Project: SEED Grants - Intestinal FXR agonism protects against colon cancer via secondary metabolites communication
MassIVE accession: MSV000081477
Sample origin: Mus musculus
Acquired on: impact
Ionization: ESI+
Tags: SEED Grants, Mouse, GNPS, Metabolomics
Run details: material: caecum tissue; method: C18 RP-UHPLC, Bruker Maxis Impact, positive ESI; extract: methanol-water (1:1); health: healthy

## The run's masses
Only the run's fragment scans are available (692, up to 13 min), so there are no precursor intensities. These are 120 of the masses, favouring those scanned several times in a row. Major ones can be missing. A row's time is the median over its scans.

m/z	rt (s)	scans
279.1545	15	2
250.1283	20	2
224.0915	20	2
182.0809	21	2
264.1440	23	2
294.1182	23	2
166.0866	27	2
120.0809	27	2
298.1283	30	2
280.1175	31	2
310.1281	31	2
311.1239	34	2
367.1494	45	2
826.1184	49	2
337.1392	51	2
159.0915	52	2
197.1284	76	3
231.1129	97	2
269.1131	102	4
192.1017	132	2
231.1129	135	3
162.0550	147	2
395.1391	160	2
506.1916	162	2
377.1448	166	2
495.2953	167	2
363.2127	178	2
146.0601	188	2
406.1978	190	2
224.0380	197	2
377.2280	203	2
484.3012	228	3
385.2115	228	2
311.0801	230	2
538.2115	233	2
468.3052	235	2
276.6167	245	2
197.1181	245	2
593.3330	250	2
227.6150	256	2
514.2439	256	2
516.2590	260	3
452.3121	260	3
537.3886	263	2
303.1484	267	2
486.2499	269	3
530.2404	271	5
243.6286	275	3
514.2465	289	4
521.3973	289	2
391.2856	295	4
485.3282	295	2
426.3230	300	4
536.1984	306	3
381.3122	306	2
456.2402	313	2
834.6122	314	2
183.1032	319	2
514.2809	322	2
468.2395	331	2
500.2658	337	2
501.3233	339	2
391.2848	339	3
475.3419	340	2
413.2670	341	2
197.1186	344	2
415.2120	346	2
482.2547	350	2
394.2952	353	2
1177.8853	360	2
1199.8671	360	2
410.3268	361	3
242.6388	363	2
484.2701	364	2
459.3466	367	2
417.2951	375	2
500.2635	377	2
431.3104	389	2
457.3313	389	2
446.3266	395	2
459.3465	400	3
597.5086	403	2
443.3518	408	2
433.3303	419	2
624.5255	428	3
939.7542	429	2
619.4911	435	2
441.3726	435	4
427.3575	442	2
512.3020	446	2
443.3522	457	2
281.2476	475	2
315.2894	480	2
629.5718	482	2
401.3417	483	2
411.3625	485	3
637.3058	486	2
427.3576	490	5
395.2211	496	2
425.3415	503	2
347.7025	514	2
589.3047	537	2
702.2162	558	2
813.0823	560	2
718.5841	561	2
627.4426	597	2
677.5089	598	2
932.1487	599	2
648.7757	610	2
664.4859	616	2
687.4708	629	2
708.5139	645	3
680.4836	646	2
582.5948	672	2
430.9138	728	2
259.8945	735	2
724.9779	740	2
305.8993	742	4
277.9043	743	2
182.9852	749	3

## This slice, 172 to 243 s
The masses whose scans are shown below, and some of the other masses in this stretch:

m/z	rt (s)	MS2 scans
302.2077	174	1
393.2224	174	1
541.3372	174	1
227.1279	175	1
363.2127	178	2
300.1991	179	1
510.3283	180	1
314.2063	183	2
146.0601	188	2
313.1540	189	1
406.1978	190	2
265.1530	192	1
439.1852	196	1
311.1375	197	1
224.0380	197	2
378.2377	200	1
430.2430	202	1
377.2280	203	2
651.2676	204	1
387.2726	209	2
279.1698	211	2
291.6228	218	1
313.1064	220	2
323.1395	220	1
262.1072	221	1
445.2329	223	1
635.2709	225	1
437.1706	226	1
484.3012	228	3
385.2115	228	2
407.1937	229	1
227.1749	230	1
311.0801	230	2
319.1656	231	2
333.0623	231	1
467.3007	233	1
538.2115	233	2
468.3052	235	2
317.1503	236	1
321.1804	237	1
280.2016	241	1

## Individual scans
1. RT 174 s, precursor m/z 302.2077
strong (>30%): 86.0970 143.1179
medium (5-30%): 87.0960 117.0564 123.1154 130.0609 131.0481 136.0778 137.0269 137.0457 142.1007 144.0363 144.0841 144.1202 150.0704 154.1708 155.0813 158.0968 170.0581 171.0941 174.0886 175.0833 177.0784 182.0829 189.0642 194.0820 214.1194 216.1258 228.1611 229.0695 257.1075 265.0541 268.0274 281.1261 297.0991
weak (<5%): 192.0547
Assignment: Ion C14H28N3O4+, likely [M+H]+ of C14H27N3O4; structure open. (p = 0.73).
Possible structures for C14H27N3O4 [M+H]+ (probability): Gly-Leu-Ile, CCC(C)C(NC(=O)C(CC(C)C)NC(=O)CN)C(=O)O 0.10 | Gly-Ile-Ile, CCC(C)C(NC(=O)C(NC(=O)CN)C(C)CC)C(=O)O 0.10 | Val-Ala-Ile, CCC(C)C(NC(=O)C(C)NC(=O)C(N)C(C)C)C(=O)O 0.09 | Gly-Ile-Leu, CCC(C)C(NC(=O)CN)C(=O)NC(CC(C)C)C(=O)O 0.07 | Ala-Val-Ile, CCC(C)C(NC(=O)C(NC(=O)C(C)N)C(C)C)C(=O)O 0.06 | something else 0.58
Annotated peaks: 86.0970: C5H12N+ | 130.0609: C4H8N3O2+ (loss of C10H20O2) | 143.1179: C7H15N2O+ (loss of C7H13NO3) | 155.0813: C7H11N2O2+ (loss of C7H17NO2) | 158.0968: C11H12N+ | 214.1194: C9H16N3O3+ (loss of C5H12O)

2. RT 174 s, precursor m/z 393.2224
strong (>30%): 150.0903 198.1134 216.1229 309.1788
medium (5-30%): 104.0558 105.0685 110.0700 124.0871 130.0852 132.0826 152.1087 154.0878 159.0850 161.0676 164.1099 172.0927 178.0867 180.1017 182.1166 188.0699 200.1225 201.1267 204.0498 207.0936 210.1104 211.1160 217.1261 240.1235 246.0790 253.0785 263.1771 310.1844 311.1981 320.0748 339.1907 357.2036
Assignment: Best ion formula, uncertain: C17H33N2O8+. A better scan would help confirm this. (p = 0.73).
Annotated peaks: 178.0867: C10H12NO2+ | 180.1017: C10H14NO2+ | 182.1166: C10H16NO2+ | 188.0699: C11H10NO2+ | 198.1134: C10H16NO3+ (loss of C7H17NO5) | 201.1267: C14H17O+ | 204.0498: C7H10NO6+ (loss of C10H23NO2) | 216.1229: C10H18NO4+ (loss of C7H15NO4) | 311.1981: C16H27N2O4+ | 339.1907: C17H27N2O5+ (loss of 3 H2O) | 357.2036: C17H29N2O6+ (loss of 2 H2O)

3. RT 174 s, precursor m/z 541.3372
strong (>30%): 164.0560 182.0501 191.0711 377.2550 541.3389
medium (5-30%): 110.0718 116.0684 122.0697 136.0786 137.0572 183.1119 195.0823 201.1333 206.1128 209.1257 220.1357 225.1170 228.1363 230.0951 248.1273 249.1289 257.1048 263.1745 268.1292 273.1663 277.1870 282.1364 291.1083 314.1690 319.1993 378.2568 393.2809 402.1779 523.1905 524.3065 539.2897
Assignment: Best ion formula, uncertain: C30H45N4O5+. A better scan would help confirm this. (p = 0.73).
Annotated peaks: 110.0718: C5H8N3+ | 164.0560: C5H10NO5+ | 183.1119: C9H15N2O2+ | 191.0711: C11H11O3+ | 206.1128: C7H16N3O4+ | 230.0951: C17H12N+ | 248.1273: C14H18NO3+ | 249.1289: C18H17O+ | 263.1745: C15H23N2O2+ | 268.1292: C12H18N3O4+ | 277.1870: C11H25N4O4+ | 282.1364: C17H18N2O2+• | 291.1083: C13H15N4O4+ | 319.1993: C13H27N4O5+ | 377.2550: C20H33N4O3+ (loss of C10H12O2) | 393.2809: C27H37O2+ (loss of C3H8N4O3) | 541.3389: C30H45N4O5+ precursor

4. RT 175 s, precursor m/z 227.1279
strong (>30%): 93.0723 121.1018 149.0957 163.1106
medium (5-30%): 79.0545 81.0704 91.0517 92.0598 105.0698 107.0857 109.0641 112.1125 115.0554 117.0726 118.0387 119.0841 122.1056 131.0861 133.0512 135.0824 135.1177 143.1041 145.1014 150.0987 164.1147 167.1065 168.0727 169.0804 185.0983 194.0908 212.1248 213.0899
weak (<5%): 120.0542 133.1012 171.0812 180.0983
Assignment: Ion C12H19O4+, likely [M+H]+ of C12H18O4; structure open. (p = 0.90).
Possible structures for C12H18O4 [M+H]+ (probability): 12-hydroxyjasmonic acid, O=C(O)CC1CCC(=O)C1CC=CCCO 0.16 | 5-[4-(5-oxooxolan-2-yl)butyl]oxolan-2-one, O=C1CCC(CCCCC2CCC(=O)O2)O1 0.10 | 3-(2-oxo-1-oxaspiro[4.5]decan-4-yl)propanoic acid, O=C(O)CCC1CC(=O)OC12CCCCC2 0.03 | something else 0.71
Annotated peaks: 79.0545: C6H7+ (loss of C6H12O4) | 81.0704: C6H9+ (loss of C6H10O4) | 105.0698: C8H9+ (loss of C4H10O4) | 107.0857: C8H11+ (loss of C4H8O4) | 109.0641: C7H9O+ (loss of C5H10O3) | 121.1018: C9H13+ (loss of C3H6O4) | 131.0861: C10H11+ | 133.1012: C10H13+ (loss of C2H6O4) | 135.1177: C10H15+ (loss of C2H4O4) | 145.1014: C11H13+ | 149.0957: C10H13O+ (loss of C2H6O3) | 167.1065: C10H15O2+ (loss of C2H4O2)

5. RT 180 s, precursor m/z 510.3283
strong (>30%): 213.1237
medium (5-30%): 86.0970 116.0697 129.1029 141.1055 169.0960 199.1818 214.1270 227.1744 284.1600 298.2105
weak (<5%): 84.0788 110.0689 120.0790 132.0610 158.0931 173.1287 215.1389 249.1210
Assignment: Ion C25H44N5O6+, likely [M+H]+ of C25H43N5O6; structure open. (p = 0.93). Likely class: Polypeptides.
Annotated peaks: 86.0970: C5H12N+ | 116.0697: C5H10NO2+ | 129.1029: C6H13N2O+ | 158.0931: C6H12N3O2+ | 169.0960: C6H11N5O+• | 173.1287: C8H17N2O2+ | 213.1237: C10H17N2O3+ | 215.1389: C10H19N2O3+ | 284.1600: C13H22N3O4+

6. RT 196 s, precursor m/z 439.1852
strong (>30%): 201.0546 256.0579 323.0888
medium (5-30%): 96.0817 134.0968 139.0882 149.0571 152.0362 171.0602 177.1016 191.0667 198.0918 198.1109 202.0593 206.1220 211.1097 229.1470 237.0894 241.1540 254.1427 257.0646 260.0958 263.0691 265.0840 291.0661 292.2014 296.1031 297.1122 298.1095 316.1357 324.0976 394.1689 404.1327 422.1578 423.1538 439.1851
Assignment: Ion formula C24H27N2O6+; adduct and structure open. (p = 0.94).
Annotated peaks: 96.0817: C6H10N+ | 134.0968: C9H12N+ | 171.0602: C3H11N2O6+ | 177.1016: C10H13N2O+ | 191.0667: C6H11N2O5+ | 198.0918: C13H12NO+ | 201.0546: C12H9O3+ | 241.1540: C12H21N2O3+ (loss of C12H6O3) | 263.0691: C17H11O3+ (loss of C7H16N2O3) | 291.0661: C18H11O4+ (loss of C6H16N2O2) | 297.1122: C18H17O4+ (loss of C6H10N2O2) | 324.0976: C19H16O5+• | 422.1578: C24H24NO6+ (loss of NH3) | 423.1538: C23H23N2O6+ (loss of CH4) | 439.1851: C24H27N2O6+ precursor

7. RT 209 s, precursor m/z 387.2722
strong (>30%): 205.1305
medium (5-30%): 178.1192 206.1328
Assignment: Ion formula C20H36N4NaO2+; adduct and structure open. (p = 0.98).
Annotated peaks: 205.1305: C10H18N2NaO+ (loss of C10H18N2O)

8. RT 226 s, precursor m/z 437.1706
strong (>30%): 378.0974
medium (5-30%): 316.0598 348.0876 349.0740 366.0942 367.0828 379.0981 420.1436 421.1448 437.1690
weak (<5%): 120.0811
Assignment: Ranked ion formulas (unconfirmed): C16H29N4O8S+, score 0.16. Precursor loses NH3 to 420.1436, C3H9N to 378.0974.

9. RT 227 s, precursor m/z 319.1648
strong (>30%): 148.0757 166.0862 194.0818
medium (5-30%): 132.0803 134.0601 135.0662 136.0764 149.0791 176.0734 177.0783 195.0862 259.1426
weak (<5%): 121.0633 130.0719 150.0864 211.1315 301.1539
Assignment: Ion C17H23N2O4+, likely [M+H]+ of C17H22N2O4; structure open. (p = 0.85).
Annotated peaks: 132.0803: C9H10N+ (loss of C8H13NO4) | 134.0601: C8H8NO+ (loss of C9H15NO3) | 136.0764: C8H10NO+ (loss of C9H13NO3) | 148.0757: C9H10NO+ (loss of C8H13NO3) | 166.0862: C9H12NO2+ (loss of C8H11NO2) | 194.0818: C10H12NO3+ (loss of C7H11NO) | 259.1426: C15H19N2O2+ (loss of C2H4O2) | 301.1539: C17H21N2O3+ (loss of H2O)

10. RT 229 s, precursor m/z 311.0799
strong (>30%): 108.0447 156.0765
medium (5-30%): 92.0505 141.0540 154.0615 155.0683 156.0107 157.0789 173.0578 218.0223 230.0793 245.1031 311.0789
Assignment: [M+H]+ of C12H14N4O4S, probably Sulfadimethoxine, COc1cc(NS(=O)(=O)c2ccc(N)cc2)nc(OC)n1. (p = 0.78). Likely class: Benzene and substituted derivatives.
Possible structures for C12H14N4O4S [M+H]+ (probability): Sulfadimethoxine, COc1cc(NS(=O)(=O)c2ccc(N)cc2)nc(OC)n1 0.78 | sulphamoprine, COc1cc(OC)nc(NS(=O)(=O)c2ccc(N)cc2)n1 0.09 | Sulfadoxine, COc1ncnc(NS(=O)(=O)c2ccc(N)cc2)c1OC 0.05 | something else 0.08
Annotated peaks: 108.0447: C6H6NO+ | 141.0540: C7H9O3+ (loss of C5H6N4OS) | 154.0615: C6H8N3O2+ (loss of C6H7NO2S) | 155.0683: C6H9N3O2+• | 156.0107: C6H6NO2S+ (loss of C6H9N3O2) | 156.0765: C6H10N3O2+ (loss of C6H5NO2S) | 173.0578: C9H7N3O+• | 218.0223: C6H8N3O4S+ (loss of C6H7N) | 245.1031: C12H13N4O2+ (loss of H2O2S) | 311.0789: C12H15N4O4S+ precursor

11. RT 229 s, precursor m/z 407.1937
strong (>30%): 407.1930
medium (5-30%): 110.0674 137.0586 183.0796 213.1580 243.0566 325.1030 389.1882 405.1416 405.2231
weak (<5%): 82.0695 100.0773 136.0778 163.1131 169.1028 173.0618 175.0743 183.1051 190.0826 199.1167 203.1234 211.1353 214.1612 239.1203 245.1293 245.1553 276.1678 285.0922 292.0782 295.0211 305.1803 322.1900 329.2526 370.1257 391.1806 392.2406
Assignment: Ion formula C22H28N2NaO4+; adduct and structure open. Another ion of the same compound would help confirm this.

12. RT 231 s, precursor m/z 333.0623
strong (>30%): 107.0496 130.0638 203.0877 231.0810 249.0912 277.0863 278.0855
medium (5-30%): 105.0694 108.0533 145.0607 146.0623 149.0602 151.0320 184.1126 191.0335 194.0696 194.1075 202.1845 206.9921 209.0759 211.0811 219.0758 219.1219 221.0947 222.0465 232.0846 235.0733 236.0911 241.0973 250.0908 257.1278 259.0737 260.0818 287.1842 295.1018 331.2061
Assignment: Comes out with scan 10, and the two masses fit one molecule, C12H14N4O4S, as [M+H]+ there and [M+Na]+ here. The ion is then C12H14N4NaO4S+.

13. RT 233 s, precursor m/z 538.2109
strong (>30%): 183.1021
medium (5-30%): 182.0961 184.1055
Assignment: Best ion formula, uncertain: C22H36NO14+. A better scan would help confirm this. (p = 0.79).
Annotated peaks: 182.0961: C13H12N+ | 183.1021: C10H15O3+

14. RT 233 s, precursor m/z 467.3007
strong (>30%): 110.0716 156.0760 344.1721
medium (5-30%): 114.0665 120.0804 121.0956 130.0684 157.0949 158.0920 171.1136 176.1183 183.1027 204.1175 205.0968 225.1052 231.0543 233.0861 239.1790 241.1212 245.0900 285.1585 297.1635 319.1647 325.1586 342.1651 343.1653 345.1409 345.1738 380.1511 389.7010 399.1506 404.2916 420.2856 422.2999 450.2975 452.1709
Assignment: Small ions: 158.0920 C6H12N3O2+, 156.0760 C6H10N3O2+, 120.0804 C8H10N+.

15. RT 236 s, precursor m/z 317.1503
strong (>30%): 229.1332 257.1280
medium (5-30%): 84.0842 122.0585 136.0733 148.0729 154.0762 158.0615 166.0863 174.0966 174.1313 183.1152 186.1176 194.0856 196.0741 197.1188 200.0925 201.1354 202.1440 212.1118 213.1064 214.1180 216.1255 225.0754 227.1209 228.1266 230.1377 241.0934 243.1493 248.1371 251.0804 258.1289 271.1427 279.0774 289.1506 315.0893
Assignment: Ion C17H21N2O4+, likely [M+H]+ of C17H20N2O4; structure open. (p = 0.73).
Annotated peaks: 166.0863: C9H12NO2+ (loss of C8H9NO2) | 197.1188: C14H15N+• | 200.0925: C9H14NO4+ (loss of C8H7N) | 228.1266: C14H16N2O+• | 229.1332: C14H17N2O+ (loss of C3H4O3) | 243.1493: C15H19N2O+ (loss of C2H2O3) | 251.0804: C15H11N2O2+ | 257.1280: C15H17N2O2+ (loss of C2H4O2) | 271.1427: C16H19N2O2+ (loss of CH2O2)

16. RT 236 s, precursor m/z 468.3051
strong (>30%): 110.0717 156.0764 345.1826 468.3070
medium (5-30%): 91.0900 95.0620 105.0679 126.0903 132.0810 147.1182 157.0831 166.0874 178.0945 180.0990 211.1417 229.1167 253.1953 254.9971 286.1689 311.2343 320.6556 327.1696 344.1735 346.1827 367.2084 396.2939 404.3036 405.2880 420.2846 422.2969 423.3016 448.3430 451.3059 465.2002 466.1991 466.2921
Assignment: Best ion formula, uncertain: C24H42N3O6+. A better scan would help confirm this.

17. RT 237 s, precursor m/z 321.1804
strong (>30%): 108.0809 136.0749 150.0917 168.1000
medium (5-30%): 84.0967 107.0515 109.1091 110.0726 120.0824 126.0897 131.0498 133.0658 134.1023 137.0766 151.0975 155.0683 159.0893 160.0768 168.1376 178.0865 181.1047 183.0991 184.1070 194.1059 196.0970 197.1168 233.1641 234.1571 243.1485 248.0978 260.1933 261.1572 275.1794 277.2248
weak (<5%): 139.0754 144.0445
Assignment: Ion C17H25N2O4+, likely [M+H]+ of C17H24N2O4; structure open. (p = 0.85).
Annotated peaks: 108.0809: C7H10N+ | 131.0498: C9H7O+ (loss of C8H18N2O3) | 133.0658: C9H9O+ (loss of C8H16N2O3) | 136.0749: C8H10NO+ (loss of C9H15NO3) | 139.0754: C8H11O2+ (loss of C9H14N2O2) | 144.0445: C9H6NO+ (loss of C8H19NO3) | 150.0917: C9H12NO+ (loss of C8H13NO3) | 168.1376: C10H18NO+ (loss of C7H7NO3) | 178.0865: C10H12NO2+ (loss of C7H13NO2) | 196.0970: C10H14NO3+ (loss of C7H11NO) | 197.1168: C11H17O3+ (loss of C6H8N2O) | 233.1641: C14H21N2O+ (loss of C3H4O3) | 243.1485: C15H19N2O+ (loss of C2H6O3)

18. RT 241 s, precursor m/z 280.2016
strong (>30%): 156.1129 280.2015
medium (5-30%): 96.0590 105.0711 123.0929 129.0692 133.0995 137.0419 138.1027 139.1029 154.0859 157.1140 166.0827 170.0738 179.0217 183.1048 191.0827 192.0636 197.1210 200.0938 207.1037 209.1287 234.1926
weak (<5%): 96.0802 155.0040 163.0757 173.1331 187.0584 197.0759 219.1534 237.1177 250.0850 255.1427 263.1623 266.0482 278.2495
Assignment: Ranked ion formulas (unconfirmed): C15H26N3O2+, score 0.34. Small ions: 173.1331 C13H17+, 156.1129 C7H14N3O+, 129.0692 C10H9+, 96.0802 C6H10N+.

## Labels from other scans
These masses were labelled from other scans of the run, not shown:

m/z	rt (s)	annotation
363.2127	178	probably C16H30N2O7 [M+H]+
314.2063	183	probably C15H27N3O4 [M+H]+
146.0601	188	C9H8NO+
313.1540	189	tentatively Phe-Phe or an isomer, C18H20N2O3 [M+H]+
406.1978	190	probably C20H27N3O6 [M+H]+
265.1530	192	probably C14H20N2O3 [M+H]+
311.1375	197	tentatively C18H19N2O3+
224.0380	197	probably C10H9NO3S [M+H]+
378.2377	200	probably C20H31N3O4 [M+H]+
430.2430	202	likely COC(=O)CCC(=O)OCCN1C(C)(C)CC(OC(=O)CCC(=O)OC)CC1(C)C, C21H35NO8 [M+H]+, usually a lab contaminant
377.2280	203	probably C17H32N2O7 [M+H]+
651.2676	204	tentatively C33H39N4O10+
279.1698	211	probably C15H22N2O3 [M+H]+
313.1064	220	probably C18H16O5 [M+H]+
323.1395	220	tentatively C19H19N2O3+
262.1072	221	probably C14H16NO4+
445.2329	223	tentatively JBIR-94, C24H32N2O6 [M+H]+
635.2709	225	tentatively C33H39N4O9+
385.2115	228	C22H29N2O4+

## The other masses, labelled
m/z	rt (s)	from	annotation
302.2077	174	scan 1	probably C14H27N3O4 [M+H]+
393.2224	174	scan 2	tentatively C17H33N2O8+
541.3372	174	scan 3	tentatively C30H45N4O5+
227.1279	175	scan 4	probably C12H18O4 [M+H]+
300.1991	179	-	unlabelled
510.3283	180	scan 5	probably C25H43N5O6 [M+H]+
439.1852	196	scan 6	C24H27N2O6+
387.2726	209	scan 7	C20H36N4NaO2+
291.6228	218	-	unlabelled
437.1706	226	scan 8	unlabelled
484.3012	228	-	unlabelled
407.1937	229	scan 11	probably C22H28N2NaO4+
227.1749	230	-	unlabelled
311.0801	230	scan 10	likely Sulfadimethoxine, C12H14N4O4S [M+H]+, often an added standard
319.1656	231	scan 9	probably C17H22N2O4 [M+H]+
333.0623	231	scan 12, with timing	probably [M+Na]+ of the molecule that gives 311.0801 (likely Sulfadimethoxine), often an added standard
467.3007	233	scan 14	unlabelled
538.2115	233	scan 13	tentatively C22H36NO14+
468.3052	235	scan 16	tentatively C24H42N3O6+
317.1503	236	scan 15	probably C17H20N2O4 [M+H]+
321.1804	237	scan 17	probably C17H24N2O4 [M+H]+
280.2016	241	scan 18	unlabelled

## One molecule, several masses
- At 230 s, 2 masses probably come from one molecule, likely Sulfadimethoxine (C12H14N4O4S), often an added standard: 311.0801 [M+H]+ and 333.0623 [M+Na]+.